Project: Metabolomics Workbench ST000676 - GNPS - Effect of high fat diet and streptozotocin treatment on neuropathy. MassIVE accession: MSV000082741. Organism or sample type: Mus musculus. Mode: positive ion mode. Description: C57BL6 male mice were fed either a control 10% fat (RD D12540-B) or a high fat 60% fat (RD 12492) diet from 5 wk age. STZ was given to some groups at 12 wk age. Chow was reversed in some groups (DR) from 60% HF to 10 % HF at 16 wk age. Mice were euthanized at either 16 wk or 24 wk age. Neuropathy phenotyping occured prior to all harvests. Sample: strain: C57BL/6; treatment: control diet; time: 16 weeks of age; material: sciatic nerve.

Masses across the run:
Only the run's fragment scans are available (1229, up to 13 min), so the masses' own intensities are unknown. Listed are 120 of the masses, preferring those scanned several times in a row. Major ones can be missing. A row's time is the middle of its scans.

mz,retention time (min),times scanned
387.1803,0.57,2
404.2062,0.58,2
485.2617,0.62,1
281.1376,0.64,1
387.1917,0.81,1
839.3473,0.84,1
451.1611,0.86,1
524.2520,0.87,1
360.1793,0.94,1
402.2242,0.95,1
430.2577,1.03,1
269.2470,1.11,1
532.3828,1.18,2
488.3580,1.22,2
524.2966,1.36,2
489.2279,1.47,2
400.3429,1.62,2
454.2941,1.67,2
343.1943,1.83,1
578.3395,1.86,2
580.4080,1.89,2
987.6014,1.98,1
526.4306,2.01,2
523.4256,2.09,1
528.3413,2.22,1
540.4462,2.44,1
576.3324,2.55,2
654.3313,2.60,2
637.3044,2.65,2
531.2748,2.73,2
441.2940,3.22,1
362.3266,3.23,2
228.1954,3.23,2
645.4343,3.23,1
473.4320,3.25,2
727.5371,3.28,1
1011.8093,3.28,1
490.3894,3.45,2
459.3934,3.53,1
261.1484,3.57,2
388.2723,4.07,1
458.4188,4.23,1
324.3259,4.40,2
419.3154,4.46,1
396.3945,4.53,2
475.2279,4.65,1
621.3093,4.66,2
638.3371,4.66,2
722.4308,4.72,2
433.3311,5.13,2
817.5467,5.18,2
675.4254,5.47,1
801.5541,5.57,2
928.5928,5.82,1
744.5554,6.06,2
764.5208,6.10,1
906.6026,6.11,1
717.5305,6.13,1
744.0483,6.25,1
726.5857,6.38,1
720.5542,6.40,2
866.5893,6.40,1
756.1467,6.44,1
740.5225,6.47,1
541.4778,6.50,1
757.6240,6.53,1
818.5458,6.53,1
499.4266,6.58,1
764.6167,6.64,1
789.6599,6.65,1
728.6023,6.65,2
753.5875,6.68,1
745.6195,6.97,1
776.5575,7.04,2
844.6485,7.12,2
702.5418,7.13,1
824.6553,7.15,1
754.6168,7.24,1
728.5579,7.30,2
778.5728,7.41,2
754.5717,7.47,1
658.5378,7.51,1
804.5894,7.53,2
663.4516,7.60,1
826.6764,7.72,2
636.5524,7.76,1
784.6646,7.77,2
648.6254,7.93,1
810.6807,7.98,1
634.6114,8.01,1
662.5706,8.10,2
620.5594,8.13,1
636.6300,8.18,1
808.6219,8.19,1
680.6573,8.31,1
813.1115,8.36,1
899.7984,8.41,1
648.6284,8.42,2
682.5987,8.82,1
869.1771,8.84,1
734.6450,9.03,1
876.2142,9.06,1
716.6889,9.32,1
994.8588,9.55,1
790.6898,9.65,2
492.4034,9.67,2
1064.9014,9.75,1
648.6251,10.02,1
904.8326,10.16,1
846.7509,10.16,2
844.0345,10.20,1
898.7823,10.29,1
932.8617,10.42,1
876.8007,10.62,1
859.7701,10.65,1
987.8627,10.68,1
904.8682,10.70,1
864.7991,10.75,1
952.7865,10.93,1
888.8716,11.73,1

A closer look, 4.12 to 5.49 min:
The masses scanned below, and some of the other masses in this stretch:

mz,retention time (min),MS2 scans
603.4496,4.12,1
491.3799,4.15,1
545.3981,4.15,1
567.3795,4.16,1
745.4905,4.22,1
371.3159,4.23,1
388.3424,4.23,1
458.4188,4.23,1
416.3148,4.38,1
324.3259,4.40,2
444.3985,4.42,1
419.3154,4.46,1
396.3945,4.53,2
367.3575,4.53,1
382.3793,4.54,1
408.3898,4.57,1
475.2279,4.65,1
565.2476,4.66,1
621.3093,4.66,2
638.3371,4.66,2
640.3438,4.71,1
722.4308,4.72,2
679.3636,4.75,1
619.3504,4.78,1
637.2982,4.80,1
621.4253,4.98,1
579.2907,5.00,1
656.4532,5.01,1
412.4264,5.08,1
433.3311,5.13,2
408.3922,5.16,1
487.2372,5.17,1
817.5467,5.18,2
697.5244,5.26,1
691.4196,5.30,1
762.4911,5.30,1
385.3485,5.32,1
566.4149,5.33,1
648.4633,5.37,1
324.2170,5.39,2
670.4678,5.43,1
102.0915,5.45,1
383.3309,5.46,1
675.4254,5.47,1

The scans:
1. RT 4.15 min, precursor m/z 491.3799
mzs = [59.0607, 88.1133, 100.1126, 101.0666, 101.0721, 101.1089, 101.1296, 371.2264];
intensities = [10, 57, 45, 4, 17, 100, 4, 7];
Small ions: 100.1126 C6H14N+, 59.0607 C2H7N2+. Formula: undetermined. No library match.

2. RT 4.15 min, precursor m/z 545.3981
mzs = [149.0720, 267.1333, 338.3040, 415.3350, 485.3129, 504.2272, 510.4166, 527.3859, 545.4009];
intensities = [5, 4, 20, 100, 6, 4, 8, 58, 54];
Likely formula C29H56N2O5S ([M+H]+, ion C29H57N2O5S+). Confidence 0.93.
Peak assignments: 338.3040: C21H40NO2+; 415.3350: C23H47N2O2S+; 527.3859: C29H55N2O4S+ (H2O lost); 545.4009: precursor
Structure candidates for C29H56N2O5S [M+H]+, most likely first: CCCCCCCCCCCCCCCCCC(=O)SCCNC(=O)CCNC(=O)C(O)C(C)(C)CO (in silico) 0.17; something else 0.83

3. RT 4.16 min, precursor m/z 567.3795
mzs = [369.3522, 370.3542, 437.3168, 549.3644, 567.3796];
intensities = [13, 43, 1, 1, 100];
Comes out with scan 2, and the two masses fit one molecule, C29H56N2O5S, as [M+H]+ there and [M+Na]+ here. That would make the ion C29H56N2NaO5S+.
Peak assignments: 369.3522: C27H45+; 567.3796: precursor

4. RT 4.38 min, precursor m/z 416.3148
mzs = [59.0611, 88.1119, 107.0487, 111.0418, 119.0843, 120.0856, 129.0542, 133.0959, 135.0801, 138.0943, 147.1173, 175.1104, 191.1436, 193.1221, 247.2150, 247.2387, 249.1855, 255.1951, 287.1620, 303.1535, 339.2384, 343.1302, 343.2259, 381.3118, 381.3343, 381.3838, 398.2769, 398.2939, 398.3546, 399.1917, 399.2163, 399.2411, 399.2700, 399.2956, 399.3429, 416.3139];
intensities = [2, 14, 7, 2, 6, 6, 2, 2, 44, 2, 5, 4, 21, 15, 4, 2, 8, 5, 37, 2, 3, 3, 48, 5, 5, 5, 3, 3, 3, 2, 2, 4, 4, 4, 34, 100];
Ion formula C26H42NO3+; adduct and structure open. Confidence 0.93. Class: Benzene and substituted derivatives.
Peak assignments: 107.0487: C7H7O+; 129.0542: C6H9O3+; 135.0801: C9H11O+; 147.1173: C11H15+; 191.1436: C13H19O+; 193.1221: C12H17O2+; 249.1855: C16H25O2+; 255.1951: C15H27O3+; 343.2259: C22H31O3+ (C4H11N lost); 416.3139: precursor

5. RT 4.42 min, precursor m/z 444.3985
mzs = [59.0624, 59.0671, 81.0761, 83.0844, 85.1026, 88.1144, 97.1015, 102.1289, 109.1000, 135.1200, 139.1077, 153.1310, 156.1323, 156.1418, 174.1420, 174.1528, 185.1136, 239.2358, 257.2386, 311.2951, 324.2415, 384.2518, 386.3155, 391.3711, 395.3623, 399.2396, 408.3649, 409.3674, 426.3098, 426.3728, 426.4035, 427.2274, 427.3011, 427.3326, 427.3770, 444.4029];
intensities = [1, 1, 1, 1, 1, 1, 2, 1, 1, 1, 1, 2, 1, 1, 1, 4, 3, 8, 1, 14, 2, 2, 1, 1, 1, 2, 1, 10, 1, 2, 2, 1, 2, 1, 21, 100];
Small ions: 97.1015 C7H13+, 83.0844 C6H11+. Formula: undetermined. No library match.

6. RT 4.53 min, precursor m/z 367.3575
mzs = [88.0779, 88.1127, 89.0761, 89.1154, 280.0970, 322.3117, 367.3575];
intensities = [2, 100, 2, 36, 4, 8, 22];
Ion formula probably C24H47O2+. Much of the strong signal is not assigned to this ion.

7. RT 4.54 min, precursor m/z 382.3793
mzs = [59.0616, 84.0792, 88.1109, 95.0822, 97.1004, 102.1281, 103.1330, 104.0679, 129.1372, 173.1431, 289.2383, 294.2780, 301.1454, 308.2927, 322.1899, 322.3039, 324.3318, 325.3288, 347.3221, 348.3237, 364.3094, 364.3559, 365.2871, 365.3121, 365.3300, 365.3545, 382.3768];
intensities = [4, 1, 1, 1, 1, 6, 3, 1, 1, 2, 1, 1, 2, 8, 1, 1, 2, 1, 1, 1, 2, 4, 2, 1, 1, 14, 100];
Likely formula C23H47N3O ([M+H]+, ion C23H48N3O+). Confidence 0.73.
Peak assignments: 97.1004: C7H13+; 102.1281: C6H16N+; 294.2780: C19H36NO+ (C4H12N2 lost); 308.2927: C20H38NO+ (C3H10N2 lost); 365.3545: C23H45N2O+ (NH3 lost); 382.3768: precursor

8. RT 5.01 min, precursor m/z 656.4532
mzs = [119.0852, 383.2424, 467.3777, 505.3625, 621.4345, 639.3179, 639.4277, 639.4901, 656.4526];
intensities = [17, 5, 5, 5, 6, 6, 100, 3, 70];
Neutral losses: NH3 to 639.4277. Small ions: 119.0852 C9H11+. Formula: undetermined. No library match.

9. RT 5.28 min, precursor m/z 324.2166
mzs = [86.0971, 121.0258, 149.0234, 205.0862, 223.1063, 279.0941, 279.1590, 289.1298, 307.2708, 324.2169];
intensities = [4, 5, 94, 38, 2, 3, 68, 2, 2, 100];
Ion formula probably C18H30NO4+. This scan alone may not settle the call. Confidence 0.89.
Peak assignments: 149.0234: C8H5O3+; 279.1590: C16H23O4+ (C2H7N lost); 324.2169: precursor

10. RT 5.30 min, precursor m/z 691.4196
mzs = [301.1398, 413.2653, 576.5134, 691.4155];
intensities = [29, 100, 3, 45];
Ion formula probably C40H60NaO8+. Confidence 0.68.
Peak assignments: 301.1398: C16H22NaO4+; 413.2653: C24H38NaO4+; 691.4155: precursor

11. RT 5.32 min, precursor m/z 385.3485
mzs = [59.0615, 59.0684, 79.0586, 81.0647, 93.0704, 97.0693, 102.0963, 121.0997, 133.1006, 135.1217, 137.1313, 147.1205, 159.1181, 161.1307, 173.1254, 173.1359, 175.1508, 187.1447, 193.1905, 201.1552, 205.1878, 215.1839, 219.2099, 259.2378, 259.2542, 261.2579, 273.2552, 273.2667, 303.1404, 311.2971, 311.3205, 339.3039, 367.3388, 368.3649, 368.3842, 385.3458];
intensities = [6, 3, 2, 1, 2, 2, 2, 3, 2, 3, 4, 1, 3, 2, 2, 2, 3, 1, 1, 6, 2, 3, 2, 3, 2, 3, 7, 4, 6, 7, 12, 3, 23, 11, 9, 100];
Ion formula C27H45O+; adduct and structure open. This scan alone may not settle the call.

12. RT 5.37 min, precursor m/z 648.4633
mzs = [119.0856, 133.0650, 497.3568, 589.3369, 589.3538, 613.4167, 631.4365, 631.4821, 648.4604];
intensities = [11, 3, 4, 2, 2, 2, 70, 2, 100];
Neutral losses: NH3 to 631.4365. Small ions: 119.0856 C9H11+. Formula: undetermined. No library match.

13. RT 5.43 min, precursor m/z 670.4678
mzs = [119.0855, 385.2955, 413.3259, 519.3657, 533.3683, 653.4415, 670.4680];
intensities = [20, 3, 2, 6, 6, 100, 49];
Likely formula C40H60O7 ([M+NH4]+, ion C40H64NO7+). Confidence 0.79.
Peak assignments: 119.0855: C9H11+; 519.3657: C31H51O6+; 653.4415: C40H61O7+ (NH3 lost); 670.4680: precursor

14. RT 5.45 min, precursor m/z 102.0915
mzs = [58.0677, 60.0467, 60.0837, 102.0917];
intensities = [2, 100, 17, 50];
Ion formula probably C5H12NO+.

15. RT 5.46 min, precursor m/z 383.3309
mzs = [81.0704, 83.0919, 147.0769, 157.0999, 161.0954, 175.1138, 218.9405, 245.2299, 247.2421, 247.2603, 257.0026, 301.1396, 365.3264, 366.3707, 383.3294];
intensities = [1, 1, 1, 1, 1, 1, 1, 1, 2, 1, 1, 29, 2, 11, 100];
Ion formula probably C27H43O+. This spectrum alone may not be enough to confirm it.

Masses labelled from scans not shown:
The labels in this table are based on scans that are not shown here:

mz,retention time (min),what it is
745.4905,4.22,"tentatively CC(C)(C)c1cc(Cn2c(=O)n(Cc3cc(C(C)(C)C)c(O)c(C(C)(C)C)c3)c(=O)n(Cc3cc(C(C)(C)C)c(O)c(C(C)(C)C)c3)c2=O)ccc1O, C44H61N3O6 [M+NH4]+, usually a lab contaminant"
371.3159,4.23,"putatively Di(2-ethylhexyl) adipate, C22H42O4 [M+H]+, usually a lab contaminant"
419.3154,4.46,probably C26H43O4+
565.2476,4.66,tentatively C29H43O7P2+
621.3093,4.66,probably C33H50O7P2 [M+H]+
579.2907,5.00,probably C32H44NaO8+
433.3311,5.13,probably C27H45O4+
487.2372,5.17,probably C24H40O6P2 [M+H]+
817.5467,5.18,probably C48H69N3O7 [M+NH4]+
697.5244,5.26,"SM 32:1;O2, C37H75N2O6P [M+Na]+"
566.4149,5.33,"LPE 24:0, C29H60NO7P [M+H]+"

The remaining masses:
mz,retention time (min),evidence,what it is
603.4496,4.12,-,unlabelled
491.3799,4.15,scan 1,unlabelled
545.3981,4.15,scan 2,probably C29H56N2O5S [M+H]+
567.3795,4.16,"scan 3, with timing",probably [M+Na]+ of the molecule that gives 545.3981 (C29H56N2O5S)
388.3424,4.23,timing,"probably [M+NH4]+ of the molecule that gives 371.3159 (putatively Di(2-ethylhexyl) adipate), usually a lab contaminant"
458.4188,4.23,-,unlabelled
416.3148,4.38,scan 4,C26H42NO3+
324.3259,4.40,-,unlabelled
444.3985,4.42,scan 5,unlabelled
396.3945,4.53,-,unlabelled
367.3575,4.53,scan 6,tentatively C24H47O2+ (the spectrum may be mixed)
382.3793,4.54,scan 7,probably C23H47N3O [M+H]+
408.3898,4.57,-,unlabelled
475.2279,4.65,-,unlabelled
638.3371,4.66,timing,probably [M+NH4]+ of the molecule that gives 621.3093 (C33H50O7P2)
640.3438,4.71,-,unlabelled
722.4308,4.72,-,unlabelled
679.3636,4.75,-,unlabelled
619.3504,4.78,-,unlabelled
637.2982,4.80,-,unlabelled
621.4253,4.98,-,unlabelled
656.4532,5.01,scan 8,unlabelled
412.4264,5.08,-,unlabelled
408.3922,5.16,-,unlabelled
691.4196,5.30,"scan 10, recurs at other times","tentatively C40H60NaO8+ (perhaps background, or a peak's tail)"
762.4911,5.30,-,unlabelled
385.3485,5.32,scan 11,probably C27H45O+
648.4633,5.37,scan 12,unlabelled
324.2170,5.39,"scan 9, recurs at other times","tentatively C18H30NO4+ (perhaps background, or a peak's tail)"
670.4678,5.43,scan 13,probably C40H60O7 [M+NH4]+
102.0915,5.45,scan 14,tentatively C5H12NO+
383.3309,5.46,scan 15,tentatively C27H43O+
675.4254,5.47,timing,probably [M+Na]+ of the molecule that gives 670.4678 (C40H60O7)

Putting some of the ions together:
- At 4.15 min, 2 masses probably come from one molecule, C29H56N2O5S: 545.3981 [M+H]+ and 567.3795 [M+Na]+.
- At 4.23 min, 2 masses probably come from one molecule, putatively Di(2-ethylhexyl) adipate (C22H42O4), usually a lab contaminant: 371.3159 [M+H]+ and 388.3424 [M+NH4]+.
- At 4.66 min, 2 masses probably come from one molecule, C33H50O7P2: 621.3093 [M+H]+ and 638.3371 [M+NH4]+.
- At 5.43 min, 2 masses probably come from one molecule, C40H60O7: 670.4678 [M+NH4]+ and 675.4254 [M+Na]+.